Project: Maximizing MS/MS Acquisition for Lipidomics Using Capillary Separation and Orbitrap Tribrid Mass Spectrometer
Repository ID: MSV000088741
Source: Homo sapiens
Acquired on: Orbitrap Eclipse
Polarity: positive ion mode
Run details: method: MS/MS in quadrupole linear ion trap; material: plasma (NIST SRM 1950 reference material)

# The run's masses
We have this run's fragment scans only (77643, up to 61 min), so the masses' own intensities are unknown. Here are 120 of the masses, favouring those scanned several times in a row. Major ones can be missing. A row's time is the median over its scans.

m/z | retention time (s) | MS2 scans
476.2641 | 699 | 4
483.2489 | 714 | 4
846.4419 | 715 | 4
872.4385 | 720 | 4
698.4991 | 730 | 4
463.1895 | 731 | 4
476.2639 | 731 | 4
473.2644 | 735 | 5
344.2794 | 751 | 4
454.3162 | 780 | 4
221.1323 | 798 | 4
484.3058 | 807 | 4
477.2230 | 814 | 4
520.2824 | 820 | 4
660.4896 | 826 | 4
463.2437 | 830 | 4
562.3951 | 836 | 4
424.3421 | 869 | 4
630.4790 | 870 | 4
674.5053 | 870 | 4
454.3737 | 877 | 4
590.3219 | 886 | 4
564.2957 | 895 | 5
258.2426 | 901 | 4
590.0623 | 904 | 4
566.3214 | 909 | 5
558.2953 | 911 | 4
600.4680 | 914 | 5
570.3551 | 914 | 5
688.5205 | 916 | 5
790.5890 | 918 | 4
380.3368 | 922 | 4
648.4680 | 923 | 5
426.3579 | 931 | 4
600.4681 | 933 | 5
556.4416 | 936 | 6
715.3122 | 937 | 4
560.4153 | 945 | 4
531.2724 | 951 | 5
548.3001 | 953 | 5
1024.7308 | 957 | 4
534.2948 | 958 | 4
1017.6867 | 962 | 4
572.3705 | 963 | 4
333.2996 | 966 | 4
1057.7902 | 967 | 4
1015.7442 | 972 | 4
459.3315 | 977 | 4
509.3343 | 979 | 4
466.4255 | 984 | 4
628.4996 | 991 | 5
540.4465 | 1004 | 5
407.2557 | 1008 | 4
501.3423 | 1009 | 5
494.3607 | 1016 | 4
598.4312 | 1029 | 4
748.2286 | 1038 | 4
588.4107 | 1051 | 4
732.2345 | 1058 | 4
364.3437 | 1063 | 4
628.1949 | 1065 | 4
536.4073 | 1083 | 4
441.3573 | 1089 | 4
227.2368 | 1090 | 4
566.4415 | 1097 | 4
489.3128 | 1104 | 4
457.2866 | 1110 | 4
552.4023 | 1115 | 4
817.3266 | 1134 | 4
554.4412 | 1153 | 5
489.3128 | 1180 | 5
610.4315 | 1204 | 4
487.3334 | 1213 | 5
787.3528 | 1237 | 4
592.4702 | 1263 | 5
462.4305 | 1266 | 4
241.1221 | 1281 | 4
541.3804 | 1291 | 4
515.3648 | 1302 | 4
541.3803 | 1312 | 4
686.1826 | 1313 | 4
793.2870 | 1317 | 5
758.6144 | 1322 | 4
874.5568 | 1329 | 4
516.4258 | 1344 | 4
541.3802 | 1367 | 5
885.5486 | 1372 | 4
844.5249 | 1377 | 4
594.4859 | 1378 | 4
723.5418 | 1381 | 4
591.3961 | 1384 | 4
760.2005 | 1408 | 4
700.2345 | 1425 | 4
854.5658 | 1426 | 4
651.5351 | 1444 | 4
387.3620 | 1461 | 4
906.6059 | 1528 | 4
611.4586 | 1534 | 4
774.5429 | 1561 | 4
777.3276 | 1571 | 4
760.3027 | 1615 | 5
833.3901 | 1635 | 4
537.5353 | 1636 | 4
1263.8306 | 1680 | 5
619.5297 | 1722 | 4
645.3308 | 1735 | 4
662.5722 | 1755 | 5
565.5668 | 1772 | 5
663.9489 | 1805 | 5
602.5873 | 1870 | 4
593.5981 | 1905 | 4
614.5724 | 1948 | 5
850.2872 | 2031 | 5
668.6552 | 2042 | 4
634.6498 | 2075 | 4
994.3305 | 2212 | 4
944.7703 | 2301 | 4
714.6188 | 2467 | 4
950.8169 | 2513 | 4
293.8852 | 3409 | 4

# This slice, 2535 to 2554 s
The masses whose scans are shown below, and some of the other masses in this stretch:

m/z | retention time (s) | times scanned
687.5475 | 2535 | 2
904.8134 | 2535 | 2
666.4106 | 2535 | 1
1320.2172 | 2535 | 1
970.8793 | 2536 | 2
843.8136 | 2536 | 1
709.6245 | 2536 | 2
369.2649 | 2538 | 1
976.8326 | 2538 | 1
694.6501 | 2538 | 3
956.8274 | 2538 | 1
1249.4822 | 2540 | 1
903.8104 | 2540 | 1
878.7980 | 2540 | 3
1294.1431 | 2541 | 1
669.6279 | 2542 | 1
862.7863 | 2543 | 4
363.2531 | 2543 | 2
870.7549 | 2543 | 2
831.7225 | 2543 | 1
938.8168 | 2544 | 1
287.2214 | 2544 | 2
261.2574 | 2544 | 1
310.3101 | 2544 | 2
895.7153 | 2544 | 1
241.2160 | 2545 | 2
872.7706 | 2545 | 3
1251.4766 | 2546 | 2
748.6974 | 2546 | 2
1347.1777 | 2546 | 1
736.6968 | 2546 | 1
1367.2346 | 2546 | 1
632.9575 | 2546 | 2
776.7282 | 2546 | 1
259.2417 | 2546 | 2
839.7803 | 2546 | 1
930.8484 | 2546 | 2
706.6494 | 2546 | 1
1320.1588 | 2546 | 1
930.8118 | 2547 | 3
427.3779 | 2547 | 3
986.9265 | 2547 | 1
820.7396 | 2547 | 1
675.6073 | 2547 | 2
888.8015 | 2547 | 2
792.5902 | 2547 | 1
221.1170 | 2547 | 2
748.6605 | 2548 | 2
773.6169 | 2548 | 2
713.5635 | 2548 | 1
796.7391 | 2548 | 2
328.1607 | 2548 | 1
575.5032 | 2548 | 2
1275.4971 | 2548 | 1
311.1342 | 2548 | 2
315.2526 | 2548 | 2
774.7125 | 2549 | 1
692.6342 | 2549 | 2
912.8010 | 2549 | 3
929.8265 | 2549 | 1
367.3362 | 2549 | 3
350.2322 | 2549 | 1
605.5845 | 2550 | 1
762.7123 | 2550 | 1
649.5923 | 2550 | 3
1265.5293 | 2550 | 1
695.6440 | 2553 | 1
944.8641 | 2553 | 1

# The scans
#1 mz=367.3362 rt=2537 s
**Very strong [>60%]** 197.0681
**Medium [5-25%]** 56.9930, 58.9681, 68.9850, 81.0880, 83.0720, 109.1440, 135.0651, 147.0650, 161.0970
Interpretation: No annotation.

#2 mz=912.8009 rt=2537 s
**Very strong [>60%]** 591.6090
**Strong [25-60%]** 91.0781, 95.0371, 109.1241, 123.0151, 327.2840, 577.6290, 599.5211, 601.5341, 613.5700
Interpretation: Ion formula probably C58H106NO6+.

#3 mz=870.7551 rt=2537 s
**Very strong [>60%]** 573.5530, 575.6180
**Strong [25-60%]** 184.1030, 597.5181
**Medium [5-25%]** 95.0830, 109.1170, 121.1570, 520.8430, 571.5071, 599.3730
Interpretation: Ion formula probably C55H100NO6+.

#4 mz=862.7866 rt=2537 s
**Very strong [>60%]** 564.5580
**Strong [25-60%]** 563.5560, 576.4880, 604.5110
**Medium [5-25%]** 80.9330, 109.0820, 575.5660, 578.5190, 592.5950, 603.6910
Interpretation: Ion formula probably C54H104NO6+.

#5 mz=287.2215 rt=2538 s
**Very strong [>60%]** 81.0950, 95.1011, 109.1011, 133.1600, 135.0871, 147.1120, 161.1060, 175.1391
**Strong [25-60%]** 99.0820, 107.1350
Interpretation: Ion formula probably C16H31O4+. Some main peaks are unassigned, so the spectrum may be mixed.

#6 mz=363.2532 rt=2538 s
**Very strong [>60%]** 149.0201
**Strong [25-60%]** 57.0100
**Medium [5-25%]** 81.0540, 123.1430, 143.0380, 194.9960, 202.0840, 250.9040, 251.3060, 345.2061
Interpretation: Ion formula probably C22H35O4+. Some main peaks are unassigned, so the spectrum may be mixed.

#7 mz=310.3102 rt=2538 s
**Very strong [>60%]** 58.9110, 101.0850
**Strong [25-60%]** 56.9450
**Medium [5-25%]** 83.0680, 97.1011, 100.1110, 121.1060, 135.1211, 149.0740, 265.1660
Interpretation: Not annotated.

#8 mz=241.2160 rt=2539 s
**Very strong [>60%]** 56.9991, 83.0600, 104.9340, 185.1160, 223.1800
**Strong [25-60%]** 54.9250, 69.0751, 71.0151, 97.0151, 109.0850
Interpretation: Unknown.

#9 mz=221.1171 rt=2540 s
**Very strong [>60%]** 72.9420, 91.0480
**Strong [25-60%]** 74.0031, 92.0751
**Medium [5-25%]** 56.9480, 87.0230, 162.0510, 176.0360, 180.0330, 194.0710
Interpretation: Ion formula probably C13H17O3+. This ion alone may not settle the call. Some main peaks are unassigned, so the spectrum may be mixed.

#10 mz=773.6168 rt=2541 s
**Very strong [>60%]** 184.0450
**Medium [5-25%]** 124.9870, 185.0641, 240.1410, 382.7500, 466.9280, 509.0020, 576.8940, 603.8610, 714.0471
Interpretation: Ion formula probably C43H86N2O7P+.

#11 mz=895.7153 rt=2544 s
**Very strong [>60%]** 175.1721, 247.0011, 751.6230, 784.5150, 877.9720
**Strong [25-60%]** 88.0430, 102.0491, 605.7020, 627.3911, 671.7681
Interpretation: Ion formula probably C55H100KO6+. This ion alone may not settle the call. Some main peaks are unassigned, so the spectrum may be mixed.

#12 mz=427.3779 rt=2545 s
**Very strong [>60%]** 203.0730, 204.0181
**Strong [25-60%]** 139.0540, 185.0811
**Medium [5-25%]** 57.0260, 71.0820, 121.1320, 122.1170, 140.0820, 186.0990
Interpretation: Composition C26H51O4+; not identified further. This scan alone may not settle the call. Some main peaks are unassigned, so the spectrum may be mixed.

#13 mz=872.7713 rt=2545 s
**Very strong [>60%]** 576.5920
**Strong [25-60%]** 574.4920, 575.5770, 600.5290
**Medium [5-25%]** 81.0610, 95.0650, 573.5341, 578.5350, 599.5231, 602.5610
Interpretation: Ion formula probably C55H102NO6+.

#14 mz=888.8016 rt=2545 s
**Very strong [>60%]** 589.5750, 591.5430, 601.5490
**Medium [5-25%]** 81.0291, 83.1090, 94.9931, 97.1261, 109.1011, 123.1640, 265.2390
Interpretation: Ion formula probably C56H106NO6+.

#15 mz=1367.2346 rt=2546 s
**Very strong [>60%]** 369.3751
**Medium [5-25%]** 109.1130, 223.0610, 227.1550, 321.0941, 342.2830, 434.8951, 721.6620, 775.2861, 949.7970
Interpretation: Ion formula probably C94H160NO4+. This ion alone may not settle the call.

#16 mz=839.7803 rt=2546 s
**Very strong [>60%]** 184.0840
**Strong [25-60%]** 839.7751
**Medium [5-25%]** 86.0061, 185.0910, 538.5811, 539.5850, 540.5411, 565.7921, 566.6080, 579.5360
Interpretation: Ion formula probably C51H103N2O6+. This ion alone may not settle the call. Confidence 0.66.
Peak assignments:
- 839.7751 = C51H103N2O6+ (precursor)
- 539.5850 = C35H75N2O+
- 185.0910 = C8H13N2O3+
- 184.0840 = C8H12N2O3+•

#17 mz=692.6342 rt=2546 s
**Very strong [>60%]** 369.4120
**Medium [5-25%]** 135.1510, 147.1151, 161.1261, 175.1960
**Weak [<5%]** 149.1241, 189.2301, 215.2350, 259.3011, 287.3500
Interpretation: Ion formula probably C47H82NO2+.

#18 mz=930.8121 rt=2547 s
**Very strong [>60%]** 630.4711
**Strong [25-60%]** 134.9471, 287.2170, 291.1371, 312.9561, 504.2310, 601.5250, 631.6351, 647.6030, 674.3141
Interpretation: Ion formula probably C58H108NO7+. This ion alone may not settle the call.

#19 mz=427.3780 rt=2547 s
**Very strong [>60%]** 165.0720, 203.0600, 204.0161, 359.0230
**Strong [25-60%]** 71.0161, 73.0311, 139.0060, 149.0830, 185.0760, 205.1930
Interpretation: Composition C26H51O4+; not identified further. This scan alone may not settle the call. Some main peaks are unassigned, so the spectrum may be mixed.

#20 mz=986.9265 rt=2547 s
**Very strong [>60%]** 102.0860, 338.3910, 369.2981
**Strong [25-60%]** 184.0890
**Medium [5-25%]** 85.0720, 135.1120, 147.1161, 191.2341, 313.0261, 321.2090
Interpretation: Unknown.

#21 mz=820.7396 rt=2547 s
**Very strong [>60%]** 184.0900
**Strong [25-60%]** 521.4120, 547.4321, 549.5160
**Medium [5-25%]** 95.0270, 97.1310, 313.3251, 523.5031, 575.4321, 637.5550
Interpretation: Ion formula probably C51H98NO6+.

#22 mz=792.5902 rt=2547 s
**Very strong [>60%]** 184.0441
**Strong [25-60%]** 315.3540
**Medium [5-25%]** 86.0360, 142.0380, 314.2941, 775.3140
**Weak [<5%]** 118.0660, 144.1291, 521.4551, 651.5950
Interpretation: Ion formula probably C46H83NO7P+.

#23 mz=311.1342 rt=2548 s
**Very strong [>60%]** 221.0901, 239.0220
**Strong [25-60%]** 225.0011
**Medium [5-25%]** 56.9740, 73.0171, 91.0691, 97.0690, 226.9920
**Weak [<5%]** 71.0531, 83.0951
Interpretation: Reads as siloxane background ion. This scan alone may not settle the call. Confidence 0.93.

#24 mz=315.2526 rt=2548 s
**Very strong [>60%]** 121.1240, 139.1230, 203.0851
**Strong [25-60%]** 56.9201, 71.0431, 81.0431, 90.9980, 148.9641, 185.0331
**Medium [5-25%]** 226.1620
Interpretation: Ion formula probably C18H35O4+. This scan alone may not settle the call. Some main peaks are unassigned, so the spectrum may be mixed.

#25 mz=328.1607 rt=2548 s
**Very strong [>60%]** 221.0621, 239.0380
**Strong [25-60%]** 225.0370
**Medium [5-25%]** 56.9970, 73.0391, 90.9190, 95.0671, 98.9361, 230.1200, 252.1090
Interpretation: No annotation.

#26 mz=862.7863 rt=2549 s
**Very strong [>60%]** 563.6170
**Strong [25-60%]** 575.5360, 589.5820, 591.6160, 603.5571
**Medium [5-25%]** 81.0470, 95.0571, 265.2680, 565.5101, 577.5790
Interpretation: Ion formula probably C54H104NO6+.

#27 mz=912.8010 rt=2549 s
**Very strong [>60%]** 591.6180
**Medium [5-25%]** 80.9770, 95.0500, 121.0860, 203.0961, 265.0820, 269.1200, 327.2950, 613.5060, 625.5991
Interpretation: Ion formula probably C58H106NO6+.

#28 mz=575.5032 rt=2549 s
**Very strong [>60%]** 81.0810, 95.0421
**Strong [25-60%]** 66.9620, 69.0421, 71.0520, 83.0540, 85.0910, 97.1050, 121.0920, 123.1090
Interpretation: Composition C37H67O4+; not identified further. This scan alone may not settle the call. Some main peaks are unassigned, so the spectrum may be mixed.

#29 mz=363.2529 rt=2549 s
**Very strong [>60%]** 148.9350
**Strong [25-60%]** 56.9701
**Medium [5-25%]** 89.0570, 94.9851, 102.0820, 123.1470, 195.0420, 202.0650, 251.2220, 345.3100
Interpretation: Ion formula probably C22H35O4+. Some main peaks are unassigned, so the spectrum may be mixed.

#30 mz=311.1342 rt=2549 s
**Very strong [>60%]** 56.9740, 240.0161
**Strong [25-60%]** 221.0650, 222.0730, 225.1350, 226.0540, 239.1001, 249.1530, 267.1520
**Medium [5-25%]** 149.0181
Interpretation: Reads as siloxane background ion. This scan alone may not settle the call. Confidence 0.93.

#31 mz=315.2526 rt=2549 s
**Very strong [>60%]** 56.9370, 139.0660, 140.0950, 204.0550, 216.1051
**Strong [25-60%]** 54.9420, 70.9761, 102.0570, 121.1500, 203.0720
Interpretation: Ion formula probably C18H35O4+. This scan alone may not settle the call. Some main peaks are unassigned, so the spectrum may be mixed.

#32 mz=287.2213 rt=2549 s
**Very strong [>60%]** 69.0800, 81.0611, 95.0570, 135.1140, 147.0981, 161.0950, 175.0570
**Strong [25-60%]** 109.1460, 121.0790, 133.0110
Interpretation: Unassigned.

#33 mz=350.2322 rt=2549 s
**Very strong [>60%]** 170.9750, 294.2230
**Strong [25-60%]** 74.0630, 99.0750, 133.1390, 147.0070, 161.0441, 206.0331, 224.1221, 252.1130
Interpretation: Ion formula probably C20H32NO4+. Some main peaks are unassigned, so the spectrum may be mixed.

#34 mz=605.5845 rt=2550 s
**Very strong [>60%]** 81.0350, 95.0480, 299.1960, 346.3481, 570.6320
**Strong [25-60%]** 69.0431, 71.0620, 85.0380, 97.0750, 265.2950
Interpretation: No confident match or formula.

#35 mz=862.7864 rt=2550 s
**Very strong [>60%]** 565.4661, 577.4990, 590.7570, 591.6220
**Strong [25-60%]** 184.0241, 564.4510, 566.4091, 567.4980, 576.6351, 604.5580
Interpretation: Ion formula probably C54H104NO6+. Some main peaks are unassigned, so the spectrum may be mixed.

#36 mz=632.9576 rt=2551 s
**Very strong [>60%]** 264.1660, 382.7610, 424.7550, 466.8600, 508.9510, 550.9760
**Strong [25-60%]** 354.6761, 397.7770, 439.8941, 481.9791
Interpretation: Reads as inorganic or metal-containing ion. Confidence 0.65.

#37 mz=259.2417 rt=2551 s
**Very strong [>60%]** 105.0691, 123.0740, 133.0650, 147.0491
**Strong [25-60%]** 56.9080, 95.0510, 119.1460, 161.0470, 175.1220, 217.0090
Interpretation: No confident match or formula.

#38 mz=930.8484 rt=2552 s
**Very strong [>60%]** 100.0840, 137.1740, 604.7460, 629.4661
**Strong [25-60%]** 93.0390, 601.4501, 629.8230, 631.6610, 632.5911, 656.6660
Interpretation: Ion formula probably C59H112NO6+.

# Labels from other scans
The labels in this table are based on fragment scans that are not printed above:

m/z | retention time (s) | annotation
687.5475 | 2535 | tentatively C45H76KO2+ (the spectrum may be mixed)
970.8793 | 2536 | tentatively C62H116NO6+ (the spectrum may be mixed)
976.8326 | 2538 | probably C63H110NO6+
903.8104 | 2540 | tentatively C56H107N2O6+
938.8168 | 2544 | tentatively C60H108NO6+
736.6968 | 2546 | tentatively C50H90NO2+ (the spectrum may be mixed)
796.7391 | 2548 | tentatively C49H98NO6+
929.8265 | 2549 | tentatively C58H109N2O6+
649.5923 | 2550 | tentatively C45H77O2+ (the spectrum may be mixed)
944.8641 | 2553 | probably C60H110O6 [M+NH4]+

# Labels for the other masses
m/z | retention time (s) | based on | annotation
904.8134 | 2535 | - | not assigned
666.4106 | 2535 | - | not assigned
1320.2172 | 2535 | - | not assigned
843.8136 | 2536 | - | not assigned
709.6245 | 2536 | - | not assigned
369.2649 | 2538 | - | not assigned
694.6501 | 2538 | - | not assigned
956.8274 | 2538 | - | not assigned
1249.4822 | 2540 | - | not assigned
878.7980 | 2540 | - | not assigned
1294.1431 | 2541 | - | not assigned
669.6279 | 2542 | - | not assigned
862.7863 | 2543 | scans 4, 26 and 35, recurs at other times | tentatively C54H104NO6+ (perhaps background, or a peak's tail)
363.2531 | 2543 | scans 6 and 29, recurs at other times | tentatively C22H35O4+ (the spectrum may be mixed) (perhaps background, or a peak's tail)
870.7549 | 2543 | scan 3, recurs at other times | tentatively C55H100NO6+ (perhaps background, or a peak's tail)
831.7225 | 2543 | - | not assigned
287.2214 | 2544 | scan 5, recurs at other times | tentatively C16H31O4+ (the spectrum may be mixed) (perhaps background, or a peak's tail)
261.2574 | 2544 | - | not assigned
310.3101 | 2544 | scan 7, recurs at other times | not assigned (perhaps background, or a peak's tail)
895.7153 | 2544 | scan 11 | tentatively C55H100KO6+ (the spectrum may be mixed)
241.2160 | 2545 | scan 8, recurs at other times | not assigned (perhaps background, or a peak's tail)
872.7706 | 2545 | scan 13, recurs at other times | tentatively C55H102NO6+ (perhaps background, or a peak's tail)
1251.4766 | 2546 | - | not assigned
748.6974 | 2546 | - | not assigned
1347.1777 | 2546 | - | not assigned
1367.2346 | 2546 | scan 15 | tentatively C94H160NO4+
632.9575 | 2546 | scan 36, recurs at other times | probably an inorganic or metal-containing ion (perhaps background, or a peak's tail)
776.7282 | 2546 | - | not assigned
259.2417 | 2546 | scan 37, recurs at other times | not assigned (perhaps background, or a peak's tail)
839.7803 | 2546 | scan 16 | tentatively C51H103N2O6+
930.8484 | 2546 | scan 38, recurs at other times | tentatively C59H112NO6+ (perhaps background, or a peak's tail)
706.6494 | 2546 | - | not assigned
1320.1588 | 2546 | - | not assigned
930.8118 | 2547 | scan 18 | tentatively C58H108NO7+
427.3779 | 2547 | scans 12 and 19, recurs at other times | probably C26H51O4+ (the spectrum may be mixed) (perhaps background, or a peak's tail)
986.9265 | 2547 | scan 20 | not assigned
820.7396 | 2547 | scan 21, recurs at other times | tentatively C51H98NO6+ (perhaps background, or a peak's tail)
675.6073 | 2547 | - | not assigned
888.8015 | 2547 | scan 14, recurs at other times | tentatively C56H106NO6+ (perhaps background, or a peak's tail)
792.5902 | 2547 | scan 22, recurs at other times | tentatively C46H83NO7P+ (perhaps background, or a peak's tail)
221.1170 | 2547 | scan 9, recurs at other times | tentatively C13H17O3+ (the spectrum may be mixed) (perhaps background, or a peak's tail)
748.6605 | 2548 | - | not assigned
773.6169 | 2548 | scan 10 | tentatively C43H86N2O7P+
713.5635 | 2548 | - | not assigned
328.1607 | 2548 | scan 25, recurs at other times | not assigned (perhaps background, or a peak's tail)
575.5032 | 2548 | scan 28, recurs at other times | probably C37H67O4+ (the spectrum may be mixed) (perhaps background, or a peak's tail)
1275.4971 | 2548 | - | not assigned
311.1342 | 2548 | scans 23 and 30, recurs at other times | probably a siloxane background ion (perhaps background, or a peak's tail)
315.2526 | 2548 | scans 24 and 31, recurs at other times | tentatively C18H35O4+ (the spectrum may be mixed) (perhaps background, or a peak's tail)
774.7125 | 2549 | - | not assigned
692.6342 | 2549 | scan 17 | tentatively C47H82NO2+
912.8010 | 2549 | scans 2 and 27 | tentatively C58H106NO6+
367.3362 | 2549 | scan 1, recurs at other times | not assigned (perhaps background, or a peak's tail)
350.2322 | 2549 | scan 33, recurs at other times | tentatively C20H32NO4+ (the spectrum may be mixed) (perhaps background, or a peak's tail)
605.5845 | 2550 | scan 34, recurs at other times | not assigned (perhaps background, or a peak's tail)
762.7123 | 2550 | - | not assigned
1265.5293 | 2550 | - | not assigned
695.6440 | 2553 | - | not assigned